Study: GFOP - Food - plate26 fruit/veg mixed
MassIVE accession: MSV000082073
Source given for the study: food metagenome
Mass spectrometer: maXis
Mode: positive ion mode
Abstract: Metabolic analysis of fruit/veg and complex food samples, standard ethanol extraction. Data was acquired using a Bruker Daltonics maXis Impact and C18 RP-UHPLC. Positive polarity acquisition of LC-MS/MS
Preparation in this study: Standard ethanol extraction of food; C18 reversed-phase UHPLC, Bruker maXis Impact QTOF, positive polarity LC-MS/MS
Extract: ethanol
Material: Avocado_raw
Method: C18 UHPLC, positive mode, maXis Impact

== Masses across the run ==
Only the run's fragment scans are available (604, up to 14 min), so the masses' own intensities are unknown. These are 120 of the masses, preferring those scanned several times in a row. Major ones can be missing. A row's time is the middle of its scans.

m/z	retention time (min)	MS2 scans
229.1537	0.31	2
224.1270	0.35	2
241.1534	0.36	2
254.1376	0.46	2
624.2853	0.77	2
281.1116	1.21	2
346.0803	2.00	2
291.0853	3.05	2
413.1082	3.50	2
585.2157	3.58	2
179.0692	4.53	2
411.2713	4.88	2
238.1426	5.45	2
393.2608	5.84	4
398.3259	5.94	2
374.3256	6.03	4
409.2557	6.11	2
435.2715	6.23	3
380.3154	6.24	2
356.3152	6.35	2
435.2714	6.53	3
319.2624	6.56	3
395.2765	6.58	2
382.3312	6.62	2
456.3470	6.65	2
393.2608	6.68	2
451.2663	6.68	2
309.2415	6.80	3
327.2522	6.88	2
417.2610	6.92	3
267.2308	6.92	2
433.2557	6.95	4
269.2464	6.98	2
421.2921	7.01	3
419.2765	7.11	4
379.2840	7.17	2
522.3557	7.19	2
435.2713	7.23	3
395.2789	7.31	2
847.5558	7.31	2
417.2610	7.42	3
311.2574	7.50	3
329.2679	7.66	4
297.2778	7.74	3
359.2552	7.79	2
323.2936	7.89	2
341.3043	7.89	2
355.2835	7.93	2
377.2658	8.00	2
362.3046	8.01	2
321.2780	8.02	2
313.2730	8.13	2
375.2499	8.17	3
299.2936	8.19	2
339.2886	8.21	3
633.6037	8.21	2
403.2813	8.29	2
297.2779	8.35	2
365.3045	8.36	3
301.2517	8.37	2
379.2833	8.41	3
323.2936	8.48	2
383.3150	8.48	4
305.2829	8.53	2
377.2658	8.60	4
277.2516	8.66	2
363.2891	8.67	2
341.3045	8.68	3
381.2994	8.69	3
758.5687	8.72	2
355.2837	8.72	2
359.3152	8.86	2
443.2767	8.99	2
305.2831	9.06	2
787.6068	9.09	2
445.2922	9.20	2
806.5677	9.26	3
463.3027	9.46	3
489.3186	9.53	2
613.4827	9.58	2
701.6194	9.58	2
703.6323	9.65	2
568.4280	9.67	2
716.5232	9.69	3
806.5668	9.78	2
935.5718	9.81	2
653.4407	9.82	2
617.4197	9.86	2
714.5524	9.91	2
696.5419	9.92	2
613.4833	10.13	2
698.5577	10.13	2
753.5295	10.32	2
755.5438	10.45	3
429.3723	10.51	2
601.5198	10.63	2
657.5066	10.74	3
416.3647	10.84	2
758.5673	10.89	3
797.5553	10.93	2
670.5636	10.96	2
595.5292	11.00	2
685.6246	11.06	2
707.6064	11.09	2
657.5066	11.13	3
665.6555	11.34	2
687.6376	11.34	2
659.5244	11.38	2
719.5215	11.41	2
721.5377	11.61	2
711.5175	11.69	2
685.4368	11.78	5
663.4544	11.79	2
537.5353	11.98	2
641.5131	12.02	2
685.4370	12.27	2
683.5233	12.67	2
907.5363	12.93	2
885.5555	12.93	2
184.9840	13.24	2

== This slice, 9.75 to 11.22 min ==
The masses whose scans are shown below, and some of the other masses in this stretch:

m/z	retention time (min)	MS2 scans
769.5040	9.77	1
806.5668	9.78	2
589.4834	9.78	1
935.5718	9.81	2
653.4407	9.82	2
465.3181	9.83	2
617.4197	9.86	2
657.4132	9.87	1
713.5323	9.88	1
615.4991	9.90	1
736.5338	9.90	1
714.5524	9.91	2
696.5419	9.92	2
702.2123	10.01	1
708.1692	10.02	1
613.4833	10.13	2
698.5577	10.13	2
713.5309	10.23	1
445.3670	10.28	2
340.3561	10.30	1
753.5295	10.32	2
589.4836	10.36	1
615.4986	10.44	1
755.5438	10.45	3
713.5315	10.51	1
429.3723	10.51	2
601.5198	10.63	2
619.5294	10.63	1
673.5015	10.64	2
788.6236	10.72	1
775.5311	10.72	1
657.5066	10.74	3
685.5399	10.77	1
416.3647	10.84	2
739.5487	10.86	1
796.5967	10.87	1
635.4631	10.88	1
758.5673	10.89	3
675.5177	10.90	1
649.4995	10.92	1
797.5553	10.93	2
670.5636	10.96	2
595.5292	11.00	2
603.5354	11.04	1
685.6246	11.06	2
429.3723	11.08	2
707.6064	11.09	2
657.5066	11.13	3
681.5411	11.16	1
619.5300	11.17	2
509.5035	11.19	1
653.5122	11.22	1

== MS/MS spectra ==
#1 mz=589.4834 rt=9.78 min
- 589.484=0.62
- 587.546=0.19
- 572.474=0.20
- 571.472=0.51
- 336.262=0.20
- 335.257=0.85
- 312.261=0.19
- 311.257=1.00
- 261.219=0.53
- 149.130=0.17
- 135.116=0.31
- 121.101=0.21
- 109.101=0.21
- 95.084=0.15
Ion C37H65O5+, likely [M+H]+ of C37H64O5; structure open.
Annotated peaks:
- 95.084 C7H11+
- 109.101 C8H13+
- 121.101 C9H13+
- 135.116 C10H15+
- 261.219 C18H29O+
- 311.257 C19H35O3+
- 335.257 C21H35O3+
- 571.472 C37H63O4+ loss of H2O
- 589.484 C37H65O5+ (precursor)

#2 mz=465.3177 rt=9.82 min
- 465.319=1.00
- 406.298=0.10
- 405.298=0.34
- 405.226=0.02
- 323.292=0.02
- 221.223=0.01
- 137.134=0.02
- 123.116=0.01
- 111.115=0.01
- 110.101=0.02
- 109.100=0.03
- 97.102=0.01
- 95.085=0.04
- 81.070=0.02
Ion C25H46NaO6+, likely [M+Na]+ of C25H46O6; structure open.
Annotated peaks:
- 81.070 C6H9+
- 95.085 C7H11+
- 109.100 C8H13+
- 111.115 C8H15+
- 123.116 C9H15+
- 465.319 C25H46NaO6+ (precursor)

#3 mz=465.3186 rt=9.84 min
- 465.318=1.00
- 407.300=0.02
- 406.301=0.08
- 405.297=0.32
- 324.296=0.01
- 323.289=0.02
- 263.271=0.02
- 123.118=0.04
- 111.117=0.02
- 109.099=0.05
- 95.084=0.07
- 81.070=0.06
Ion C25H46NaO6+, likely [M+Na]+ of C25H46O6; structure open.
Annotated peaks:
- 81.070 C6H9+
- 95.084 C7H11+
- 109.099 C8H13+
- 111.117 C8H15+
- 323.289 C19H40NaO2+ loss of C6H6O4
- 465.318 C25H46NaO6+ (precursor)
Possible structures for C25H46O6 [M+Na]+ (probability):
- 9% CCCCCCCCCCCCCCCCC(OC(C)=O)C(COC(C)=O)OC(C)=O (in silico)
- 91% other

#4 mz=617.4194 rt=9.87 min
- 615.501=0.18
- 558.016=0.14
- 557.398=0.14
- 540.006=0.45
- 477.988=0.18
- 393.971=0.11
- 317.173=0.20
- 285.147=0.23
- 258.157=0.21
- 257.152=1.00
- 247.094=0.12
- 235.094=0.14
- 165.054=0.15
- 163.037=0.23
Ion formula probably C40H57O5+.
Annotated peaks:
- 163.037 C9H7O3+
- 165.054 C9H9O3+
- 235.094 C13H15O4+
- 247.094 C14H15O4+
- 257.152 C17H21O2+
- 285.147 C18H21O3+
- 317.173 C19H25O4+
- 557.398 C38H53O3+ loss of C2H4O2

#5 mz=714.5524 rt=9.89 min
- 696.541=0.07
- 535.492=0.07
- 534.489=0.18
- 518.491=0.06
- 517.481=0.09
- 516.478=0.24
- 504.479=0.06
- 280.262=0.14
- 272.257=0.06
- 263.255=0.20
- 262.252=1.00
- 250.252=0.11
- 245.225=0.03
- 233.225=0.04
A weak lead: HexCer 34:2;O3, C40H75NO9, [M+H]+.
Annotated peaks:
- 250.252 C17H32N+
- 262.252 C18H32N+
- 272.257 C16H34NO2+
- 280.262 C18H34NO+
- 516.478 C34H62NO2+ loss of C6H14O7
- 518.491 C34H64NO2+ loss of C6H12O7
- 534.489 C34H64NO3+ loss of C6H12O6
- 696.541 C40H74NO8+ loss of H2O

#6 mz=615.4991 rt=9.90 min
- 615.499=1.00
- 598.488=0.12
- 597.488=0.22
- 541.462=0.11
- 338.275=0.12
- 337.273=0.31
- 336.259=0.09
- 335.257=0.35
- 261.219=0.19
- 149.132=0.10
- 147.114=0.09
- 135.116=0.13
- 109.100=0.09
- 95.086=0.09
Ion formula probably C39H67O5+.
Annotated peaks:
- 95.086 C7H11+
- 109.100 C8H13+
- 135.116 C10H15+
- 149.132 C11H17+
- 261.219 C18H29O+
- 335.257 C21H35O3+
- 337.273 C21H37O3+
- 541.462 C36H61O3+ loss of C3H6O2
- 597.488 C39H65O4+ loss of H2O
- 598.488 C39H66O4+•
- 615.499 C39H67O5+ (precursor)

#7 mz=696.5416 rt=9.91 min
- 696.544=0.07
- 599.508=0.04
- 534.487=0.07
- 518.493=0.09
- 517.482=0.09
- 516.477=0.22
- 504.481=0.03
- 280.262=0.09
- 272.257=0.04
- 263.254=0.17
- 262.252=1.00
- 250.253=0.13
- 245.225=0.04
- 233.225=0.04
Appears at about the same time as scan 5, and together they fit one molecule, C40H75NO9, as [M+H]+ there and [M+H-H2O]+ here. The ion is then C40H74NO8+.
Annotated peaks:
- 250.253 C17H32N+
- 262.252 C18H32N+
- 272.257 C16H34NO2+
- 280.262 C18H34NO+
- 516.477 C34H62NO2+ loss of C6H12O6
- 518.493 C34H64NO2+ loss of C6H10O6
- 534.487 C34H64NO3+ loss of C6H10O5
- 696.544 C40H74NO8+ (precursor)

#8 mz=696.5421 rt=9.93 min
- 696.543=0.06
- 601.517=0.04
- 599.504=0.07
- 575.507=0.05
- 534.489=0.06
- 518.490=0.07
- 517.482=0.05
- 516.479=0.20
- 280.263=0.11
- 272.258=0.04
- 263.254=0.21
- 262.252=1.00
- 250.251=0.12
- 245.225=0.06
Appears at about the same time as scan 5, and the two masses fit one molecule, C40H75NO9, as [M+H]+ there and [M+H-H2O]+ here. The ion is then C40H74NO8+.
Annotated peaks:
- 245.225 C18H29+
- 250.251 C17H32N+
- 262.252 C18H32N+
- 272.258 C16H34NO2+
- 280.263 C18H34NO+
- 518.490 C34H64NO2+ loss of C6H10O6
- 534.489 C34H64NO3+ loss of C6H10O5
- 599.504 C39H67O4+
- 696.543 C40H74NO8+ (precursor)

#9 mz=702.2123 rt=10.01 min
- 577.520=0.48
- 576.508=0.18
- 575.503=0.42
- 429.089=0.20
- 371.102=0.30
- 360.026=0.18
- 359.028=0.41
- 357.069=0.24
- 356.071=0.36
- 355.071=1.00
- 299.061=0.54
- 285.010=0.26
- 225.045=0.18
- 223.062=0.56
Reads as siloxane background ion.

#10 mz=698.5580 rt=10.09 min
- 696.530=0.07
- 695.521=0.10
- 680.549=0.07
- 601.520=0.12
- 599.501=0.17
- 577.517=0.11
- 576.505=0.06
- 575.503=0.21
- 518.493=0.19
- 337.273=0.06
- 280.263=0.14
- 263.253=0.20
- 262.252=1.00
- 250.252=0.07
Ion C40H76NO8+, likely [M+H]+ of C40H75NO8; structure open.
Annotated peaks:
- 250.252 C17H32N+
- 262.252 C18H32N+
- 280.263 C18H34NO+
- 337.273 C21H37O3+
- 518.493 C34H64NO2+ loss of C6H12O6
- 575.503 C37H67O4+ loss of C3H9NO4
- 577.517 C37H69O4+ loss of C3H7NO4
- 599.501 C39H67O4+

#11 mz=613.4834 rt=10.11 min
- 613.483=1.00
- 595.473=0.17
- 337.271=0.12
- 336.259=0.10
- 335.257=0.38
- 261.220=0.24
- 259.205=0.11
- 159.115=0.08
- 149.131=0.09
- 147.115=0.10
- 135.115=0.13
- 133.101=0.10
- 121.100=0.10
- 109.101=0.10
Ion C39H65O5+, likely [M+H]+ of C39H64O5; structure open. Likely class: Glycerolipids.
Annotated peaks:
- 109.101 C8H13+
- 121.100 C9H13+
- 133.101 C10H13+
- 135.115 C10H15+
- 147.115 C11H15+
- 149.131 C11H17+
- 159.115 C12H15+
- 259.205 C18H27O+
- 261.220 C18H29O+
- 335.257 C21H35O3+
- 337.271 C21H37O3+
- 595.473 C39H63O4+ loss of H2O
- 613.483 C39H65O5+ (precursor)

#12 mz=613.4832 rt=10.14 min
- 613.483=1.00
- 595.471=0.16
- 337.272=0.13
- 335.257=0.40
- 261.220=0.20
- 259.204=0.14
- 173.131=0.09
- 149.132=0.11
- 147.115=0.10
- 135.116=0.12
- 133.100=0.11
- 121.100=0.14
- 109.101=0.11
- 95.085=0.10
Ion C39H65O5+, likely [M+H]+ of C39H64O5; structure open. Likely class: Glycerolipids.
Annotated peaks:
- 95.085 C7H11+
- 109.101 C8H13+
- 121.100 C9H13+
- 133.100 C10H13+
- 135.116 C10H15+
- 147.115 C11H15+
- 149.132 C11H17+
- 173.131 C13H17+
- 259.204 C18H27O+
- 261.220 C18H29O+
- 335.257 C21H35O3+
- 337.272 C21H37O3+
- 595.471 C39H63O4+ loss of H2O
- 613.483 C39H65O5+ (precursor)

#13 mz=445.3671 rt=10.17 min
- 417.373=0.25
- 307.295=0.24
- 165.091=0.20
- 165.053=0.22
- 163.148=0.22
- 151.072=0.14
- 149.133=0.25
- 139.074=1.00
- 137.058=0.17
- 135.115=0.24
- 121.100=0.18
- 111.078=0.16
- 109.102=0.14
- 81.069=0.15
Ion formula C29H49O3+; adduct and structure open.
Annotated peaks:
- 81.069 C6H9+
- 109.102 C8H13+
- 121.100 C9H13+
- 135.115 C10H15+
- 137.058 C8H9O2+
- 139.074 C8H11O2+
- 163.148 C12H19+
- 165.053 C9H9O3+
- 417.373 C28H49O2+ loss of CO
Possible structures for C29H48O3 [M+H]+ (probability):
- 8% Cc1c(C)c2c(c(C=O)c1O)CCC(C)(CCCC(C)CCCC(C)CCCC(C)C)O2
- 4% CC(=CCC1=C(C)C(=O)C2(C)OC2(C)C1=O)CCCC(C)CCCC(C)CCCC(C)C
- 88% other

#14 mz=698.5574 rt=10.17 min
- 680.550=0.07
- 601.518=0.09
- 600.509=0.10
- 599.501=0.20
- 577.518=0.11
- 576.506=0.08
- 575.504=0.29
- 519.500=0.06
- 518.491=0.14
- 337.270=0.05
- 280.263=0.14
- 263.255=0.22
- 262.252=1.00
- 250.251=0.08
Ion C40H76NO8+, likely [M+H]+ of C40H75NO8; structure open.
Annotated peaks:
- 250.251 C17H32N+
- 262.252 C18H32N+
- 280.263 C18H34NO+
- 337.270 C21H37O3+
- 518.491 C34H64NO2+ loss of C6H12O6
- 575.504 C37H67O4+ loss of C3H9NO4
- 577.518 C37H69O4+ loss of C3H7NO4
- 599.501 C39H67O4+
- 601.518 C39H69O4+

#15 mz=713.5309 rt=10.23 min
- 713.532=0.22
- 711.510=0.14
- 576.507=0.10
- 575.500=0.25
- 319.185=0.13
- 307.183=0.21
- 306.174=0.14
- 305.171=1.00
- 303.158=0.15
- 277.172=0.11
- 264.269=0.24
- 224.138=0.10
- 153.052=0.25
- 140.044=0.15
By mass alone: 140.044 C5H6N3O2+. No formula scored well. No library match.

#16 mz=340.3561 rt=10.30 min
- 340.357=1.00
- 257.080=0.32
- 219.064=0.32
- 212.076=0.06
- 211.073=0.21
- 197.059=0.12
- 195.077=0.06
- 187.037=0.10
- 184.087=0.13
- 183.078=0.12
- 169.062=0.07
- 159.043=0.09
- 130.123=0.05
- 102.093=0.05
Ion formula C22H46NO+; adduct and structure open. A better scan would help confirm this.

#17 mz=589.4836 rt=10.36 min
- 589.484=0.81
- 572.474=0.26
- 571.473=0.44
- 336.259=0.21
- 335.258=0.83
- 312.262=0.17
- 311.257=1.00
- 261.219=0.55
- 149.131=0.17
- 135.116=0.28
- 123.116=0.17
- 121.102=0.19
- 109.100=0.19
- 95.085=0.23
Ion C37H65O5+, likely [M+H]+ of C37H64O5; structure open. Likely class: Glycerolipids.
Annotated peaks:
- 95.085 C7H11+
- 109.100 C8H13+
- 121.102 C9H13+
- 123.116 C9H15+
- 135.116 C10H15+
- 149.131 C11H17+
- 261.219 C18H29O+
- 311.257 C19H35O3+
- 335.258 C21H35O3+
- 571.473 C37H63O4+ loss of H2O
- 572.474 C37H64O4+•
- 589.484 C37H65O5+ (precursor)

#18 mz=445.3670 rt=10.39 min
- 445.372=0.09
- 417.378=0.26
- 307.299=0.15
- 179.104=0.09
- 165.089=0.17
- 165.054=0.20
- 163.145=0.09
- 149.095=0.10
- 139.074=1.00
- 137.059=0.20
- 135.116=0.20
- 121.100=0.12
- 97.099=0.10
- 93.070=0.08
Ion formula C29H49O3+; adduct and structure open.
Annotated peaks:
- 93.070 C7H9+
- 121.100 C9H13+
- 135.116 C10H15+
- 137.059 C8H9O2+
- 139.074 C8H11O2+
- 149.095 C10H13O+
- 165.054 C9H9O3+
- 165.089 C10H13O2+
- 307.299 C21H39O+ loss of C8H10O2

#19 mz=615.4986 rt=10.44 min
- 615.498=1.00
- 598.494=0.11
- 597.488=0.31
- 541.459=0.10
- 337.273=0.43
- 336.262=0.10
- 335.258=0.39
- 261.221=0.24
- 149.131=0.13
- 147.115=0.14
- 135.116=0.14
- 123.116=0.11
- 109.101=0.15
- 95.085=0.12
Ion formula probably C39H67O5+.
Annotated peaks:
- 95.085 C7H11+
- 109.101 C8H13+
- 123.116 C9H15+
- 135.116 C10H15+
- 149.131 C11H17+
- 261.221 C18H29O+
- 335.258 C21H35O3+
- 337.273 C21H37O3+
- 541.459 C36H61O3+ loss of C3H6O2
- 597.488 C39H65O4+ loss of H2O
- 598.494 C39H66O4+•
- 615.498 C39H67O5+ (precursor)

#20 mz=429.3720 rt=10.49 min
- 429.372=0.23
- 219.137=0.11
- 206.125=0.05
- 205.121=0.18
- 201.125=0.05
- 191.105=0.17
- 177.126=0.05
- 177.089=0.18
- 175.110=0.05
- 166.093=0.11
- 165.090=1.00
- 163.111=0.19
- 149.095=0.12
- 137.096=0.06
Ion formula C29H49O2+; adduct and structure open. Likely class: Prenol lipids.
Annotated peaks:
- 137.096 C9H13O+
- 149.095 C10H13O+
- 163.111 C11H15O+
- 165.090 C10H13O2+
- 175.110 C12H15O+
- 177.089 C11H13O2+
- 177.126 C12H17O+
- 191.105 C12H15O2+
- 201.125 C14H17O+
- 205.121 C13H17O2+
- 219.137 C14H19O2+
- 429.372 C29H49O2+ (precursor)

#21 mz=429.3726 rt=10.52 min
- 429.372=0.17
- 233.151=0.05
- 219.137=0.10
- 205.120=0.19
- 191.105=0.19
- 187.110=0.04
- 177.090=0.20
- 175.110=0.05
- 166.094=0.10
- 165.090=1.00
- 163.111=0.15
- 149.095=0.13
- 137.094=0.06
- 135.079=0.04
Ion formula C29H49O2+; adduct and structure open. Likely class: Prenol lipids.
Annotated peaks:
- 135.079 C9H11O+
- 137.094 C9H13O+
- 149.095 C10H13O+
- 163.111 C11H15O+
- 165.090 C10H13O2+
- 175.110 C12H15O+
- 177.090 C11H13O2+
- 191.105 C12H15O2+
- 205.120 C13H17O2+
- 219.137 C14H19O2+
- 233.151 C15H21O2+ loss of C14H28
- 429.372 C29H49O2+ (precursor)
Possible structures (probability):
- 12% Cc1c(C)c2c(c(C)c1O)C=CC(C)(CCCC(C)CCCC(C)CCCC(C)C)O2 as [M+H]+
- 9% Tocopherylquinone, CC1=C(C)C(=O)C(CCC(C)(O)CCCC(C)CCCC(C)CCCC(C)C)=C(C)C1=O as [M+H-H2O]+
- 4% Cc1c(C)c2c(c(C)c1O)CCC(C)(CCCC(C)CCCC(C)CCCC(C)(C)O)O2 as [M+H-H2O]+
- 3% 13-hydroxy-alpha-tocopherol, Cc1c(C)c2c(c(C)c1O)CCC(C)(CCCC(C)CCCC(C)CCCC(C)CO)O2 as [M+H-H2O]+
- 72% other

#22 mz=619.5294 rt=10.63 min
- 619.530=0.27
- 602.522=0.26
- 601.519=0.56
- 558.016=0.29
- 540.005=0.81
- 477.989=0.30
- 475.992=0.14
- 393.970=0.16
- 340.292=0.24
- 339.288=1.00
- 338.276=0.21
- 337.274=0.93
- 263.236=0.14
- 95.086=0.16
Ion C39H71O5+, likely [M+H]+ of C39H70O5; structure open. Likely class: Glycerolipids.
Annotated peaks:
- 95.086 C7H11+
- 263.236 C18H31O+
- 337.274 C21H37O3+
- 339.288 C21H39O3+
- 601.519 C39H69O4+ loss of H2O
- 619.530 C39H71O5+ (precursor)

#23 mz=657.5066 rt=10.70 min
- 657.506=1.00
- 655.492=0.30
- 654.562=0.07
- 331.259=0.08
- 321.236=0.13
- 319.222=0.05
Ion formula probably C39H70NaO6+.

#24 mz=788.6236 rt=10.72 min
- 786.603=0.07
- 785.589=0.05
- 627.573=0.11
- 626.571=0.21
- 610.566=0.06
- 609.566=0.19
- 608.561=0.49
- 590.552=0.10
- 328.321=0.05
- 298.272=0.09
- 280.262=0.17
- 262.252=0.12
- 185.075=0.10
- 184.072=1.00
Precursor loses C6H10O5 to 626.571, C6H12O6 to 608.561. No formula scored well. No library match.

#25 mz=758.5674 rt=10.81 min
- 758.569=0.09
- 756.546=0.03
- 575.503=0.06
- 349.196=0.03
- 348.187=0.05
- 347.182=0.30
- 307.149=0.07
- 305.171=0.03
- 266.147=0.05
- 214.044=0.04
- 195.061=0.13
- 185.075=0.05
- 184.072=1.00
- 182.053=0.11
[M+H]+ of PC 34:2, C42H80NO8P (rule-based lipid annotation).
Annotated peaks:
- 184.072 C5H15NO4P+
- 758.569 C42H81NO8P+ (precursor)

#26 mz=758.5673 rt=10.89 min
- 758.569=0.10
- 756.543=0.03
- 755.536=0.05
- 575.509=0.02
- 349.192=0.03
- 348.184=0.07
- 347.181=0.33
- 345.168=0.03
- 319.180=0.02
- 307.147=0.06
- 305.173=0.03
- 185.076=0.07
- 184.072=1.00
[M+H]+ of PC 34:2, C42H80NO8P (rule-based lipid annotation).
Annotated peaks:
- 184.072 C5H15NO4P+
- 758.569 C42H81NO8P+ (precursor)

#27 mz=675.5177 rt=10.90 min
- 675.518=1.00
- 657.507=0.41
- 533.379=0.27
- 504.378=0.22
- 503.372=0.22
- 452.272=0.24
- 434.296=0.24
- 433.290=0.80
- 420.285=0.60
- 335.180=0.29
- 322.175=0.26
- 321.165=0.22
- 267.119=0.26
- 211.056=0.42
Precursor loses H2O to 657.507. Tentative formulas, best first: C39H72NaO7+ 0.11. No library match.

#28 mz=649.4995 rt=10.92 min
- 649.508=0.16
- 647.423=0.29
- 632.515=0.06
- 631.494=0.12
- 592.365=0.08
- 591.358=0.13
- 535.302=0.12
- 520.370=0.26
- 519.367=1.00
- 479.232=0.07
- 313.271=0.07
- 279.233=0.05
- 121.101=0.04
Tentative formulas, best first: C39H69O7+ 0.18. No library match.

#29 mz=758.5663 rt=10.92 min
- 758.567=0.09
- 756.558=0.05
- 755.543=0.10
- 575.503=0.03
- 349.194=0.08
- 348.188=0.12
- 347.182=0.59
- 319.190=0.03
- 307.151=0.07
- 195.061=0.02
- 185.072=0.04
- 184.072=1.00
Fragments are those of a phosphatidylcholine. Mass fits PC 34:2, C42H80NO8P, as [M+H]+. Only the total of carbons and double bonds is known.
Annotated peaks:
- 184.072 C5H15NO4P+
- 307.151 C17H23O5+
- 758.567 C42H81NO8P+ (precursor)

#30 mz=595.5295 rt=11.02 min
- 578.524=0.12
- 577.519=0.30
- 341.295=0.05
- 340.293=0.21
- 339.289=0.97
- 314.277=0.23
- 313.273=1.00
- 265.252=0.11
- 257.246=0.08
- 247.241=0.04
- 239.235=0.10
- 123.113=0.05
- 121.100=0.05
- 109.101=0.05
Ion formula probably C37H71O5+.
Annotated peaks:
- 109.101 C8H13+
- 121.100 C9H13+
- 239.235 C16H31O+
- 247.241 C18H31+
- 257.246 C16H33O2+
- 265.252 C18H33O+
- 313.273 C19H37O3+
- 339.289 C21H39O3+
- 577.519 C37H69O4+ loss of H2O

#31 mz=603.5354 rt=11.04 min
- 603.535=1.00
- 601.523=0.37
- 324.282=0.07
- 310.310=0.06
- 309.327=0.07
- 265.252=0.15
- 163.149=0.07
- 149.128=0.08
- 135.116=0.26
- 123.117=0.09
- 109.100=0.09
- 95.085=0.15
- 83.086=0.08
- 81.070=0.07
Ion formula C39H71O4+; adduct and structure open.
Annotated peaks:
- 81.070 C6H9+
- 83.086 C6H11+
- 95.085 C7H11+
- 109.100 C8H13+
- 123.117 C9H15+
- 135.116 C10H15+
- 265.252 C18H33O+
- 324.282 C24H36+•
- 603.535 C39H71O4+ (precursor)

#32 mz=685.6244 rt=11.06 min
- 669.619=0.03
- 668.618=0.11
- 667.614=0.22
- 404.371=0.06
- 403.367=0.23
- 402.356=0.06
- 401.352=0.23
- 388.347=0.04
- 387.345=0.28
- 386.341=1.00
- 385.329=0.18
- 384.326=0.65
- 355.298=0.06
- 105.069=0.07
Ion formula probably C44H81N2O3+.
Annotated peaks:
- 105.069 C8H9+
- 355.298 C25H39O+
- 384.326 C26H42NO+
- 386.341 C26H44NO+
- 401.352 C26H45N2O+
- 403.367 C26H47N2O+
- 667.614 C44H79N2O2+ loss of H2O
- 668.618 C44H80N2O2+•
Possible structures for C44H80N2O3 [M+H]+ (probability):
- 26% CCCCCCCCCCCCCCCCCC(=O)NCc1cccc(CNC(=O)CCCCCCCCCCC(O)CCCCCC)c1
- 74% other

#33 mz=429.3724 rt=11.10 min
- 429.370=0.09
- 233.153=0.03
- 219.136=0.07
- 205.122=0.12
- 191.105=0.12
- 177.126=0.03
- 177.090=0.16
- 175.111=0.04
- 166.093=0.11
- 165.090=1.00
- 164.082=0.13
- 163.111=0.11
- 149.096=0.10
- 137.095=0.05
Ion C29H49O2+, likely [M+H]+ of C29H48O2; structure open.
Annotated peaks:
- 137.095 C9H13O+
- 149.096 C10H13O+
- 163.111 C11H15O+
- 164.082 C10H12O2+•
- 165.090 C10H13O2+
- 177.090 C11H13O2+
- 191.105 C12H15O2+
- 205.122 C13H17O2+
- 219.136 C14H19O2+
- 429.370 C29H49O2+ (precursor)

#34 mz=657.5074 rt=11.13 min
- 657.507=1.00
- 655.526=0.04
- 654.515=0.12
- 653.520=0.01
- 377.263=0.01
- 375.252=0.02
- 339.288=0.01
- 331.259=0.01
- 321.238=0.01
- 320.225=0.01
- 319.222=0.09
Ion formula probably C39H70NaO6+.

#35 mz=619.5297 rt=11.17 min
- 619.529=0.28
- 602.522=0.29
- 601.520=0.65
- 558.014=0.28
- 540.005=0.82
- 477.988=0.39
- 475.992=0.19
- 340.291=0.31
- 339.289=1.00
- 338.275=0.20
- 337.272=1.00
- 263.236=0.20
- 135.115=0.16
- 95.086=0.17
Ion C39H71O5+, likely [M+H]+ of C39H70O5; structure open. Likely class: Glycerolipids.
Annotated peaks:
- 95.086 C7H11+
- 135.115 C10H15+
- 263.236 C18H31O+
- 337.272 C21H37O3+
- 339.289 C21H39O3+
- 601.520 C39H69O4+ loss of H2O
- 619.529 C39H71O5+ (precursor)

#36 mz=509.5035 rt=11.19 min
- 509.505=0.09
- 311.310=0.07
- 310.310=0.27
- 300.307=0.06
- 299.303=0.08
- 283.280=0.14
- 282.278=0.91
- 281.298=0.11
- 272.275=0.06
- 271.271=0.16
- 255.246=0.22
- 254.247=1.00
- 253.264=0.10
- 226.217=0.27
Tentatively N-[2-(tetradecanoylamino)ethyl]hexadecanamide, CCCCCCCCCCCCCCCC(=O)NCCNC(=O)CCCCCCCCCCCCC or a related isomer (C32H64N2O2, [M+H]+). Likely class: Fatty Acyls.
Annotated peaks:
- 226.217 C14H28NO+
- 253.264 C16H33N2+
- 254.247 C16H32NO+
- 271.271 C16H35N2O+
- 282.278 C18H36NO+
- 299.303 C18H39N2O+
- 310.310 C20H40NO+ loss of C12H25NO
- 509.505 C32H65N2O2+ (precursor)

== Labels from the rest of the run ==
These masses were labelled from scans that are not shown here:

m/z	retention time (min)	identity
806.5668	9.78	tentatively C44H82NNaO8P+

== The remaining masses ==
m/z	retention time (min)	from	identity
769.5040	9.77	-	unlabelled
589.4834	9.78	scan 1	probably C37H64O5 [M+H]+
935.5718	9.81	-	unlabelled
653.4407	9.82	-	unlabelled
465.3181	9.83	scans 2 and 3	probably C25H46O6 [M+Na]+
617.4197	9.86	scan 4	tentatively C40H57O5+
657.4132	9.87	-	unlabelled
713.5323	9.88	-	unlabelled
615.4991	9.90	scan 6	tentatively C39H67O5+
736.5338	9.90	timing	probably [M+Na]+ of the molecule that gives 714.5524 (tentatively HexCer 34:2;O3)
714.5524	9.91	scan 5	tentatively HexCer 34:2;O3, C40H75NO9 [M+H]+
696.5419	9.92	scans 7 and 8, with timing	probably [M+H-H2O]+ of the molecule that gives 714.5524 (tentatively HexCer 34:2;O3)
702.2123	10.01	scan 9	probably a siloxane background ion
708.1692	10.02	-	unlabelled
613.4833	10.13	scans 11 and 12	probably C39H64O5 [M+H]+
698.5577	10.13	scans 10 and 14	probably C40H75NO8 [M+H]+
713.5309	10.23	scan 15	unlabelled
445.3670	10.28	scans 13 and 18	C29H49O3+
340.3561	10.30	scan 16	probably C22H46NO+
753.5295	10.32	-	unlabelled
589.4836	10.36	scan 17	probably C37H64O5 [M+H]+
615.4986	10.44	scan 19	tentatively C39H67O5+
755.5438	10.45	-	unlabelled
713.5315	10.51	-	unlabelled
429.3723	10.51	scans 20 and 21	C29H49O2+
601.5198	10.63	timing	probably [M+H-H2O]+ of the molecule that gives 619.5294 (C39H70O5)
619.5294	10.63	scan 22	probably C39H70O5 [M+H]+
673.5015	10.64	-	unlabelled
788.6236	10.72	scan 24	unlabelled
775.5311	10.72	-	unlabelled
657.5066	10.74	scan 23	tentatively C39H70NaO6+
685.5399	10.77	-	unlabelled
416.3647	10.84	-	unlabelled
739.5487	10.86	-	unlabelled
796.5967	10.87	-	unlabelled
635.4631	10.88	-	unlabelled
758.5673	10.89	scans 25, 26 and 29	PC 34:2, C42H80NO8P [M+H]+
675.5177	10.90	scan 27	unlabelled
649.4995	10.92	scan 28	unlabelled
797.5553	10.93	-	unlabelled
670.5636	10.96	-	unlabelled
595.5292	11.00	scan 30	tentatively C37H71O5+
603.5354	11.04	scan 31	C39H71O4+
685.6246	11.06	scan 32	tentatively C44H81N2O3+
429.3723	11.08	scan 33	probably C29H48O2 [M+H]+
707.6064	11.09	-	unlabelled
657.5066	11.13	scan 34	tentatively C39H70NaO6+
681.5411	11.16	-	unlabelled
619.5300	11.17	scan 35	probably C39H70O5 [M+H]+
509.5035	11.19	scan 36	tentatively N-[2-(tetradecanoylamino)ethyl]hexadecanamide or an isomer, C32H64N2O2 [M+H]+, usually a lab contaminant
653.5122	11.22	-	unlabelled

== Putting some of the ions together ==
- At 9.91 min, 3 masses probably come from one molecule, tentatively HexCer 34:2;O3 (C40H75NO9): 714.5524 [M+H]+, 736.5338 [M+Na]+ and 696.5419 [M+H-H2O]+.
- At 10.63 min, 2 masses probably come from one molecule, C39H70O5: 619.5294 [M+H]+ and 601.5198 [M+H-H2O]+.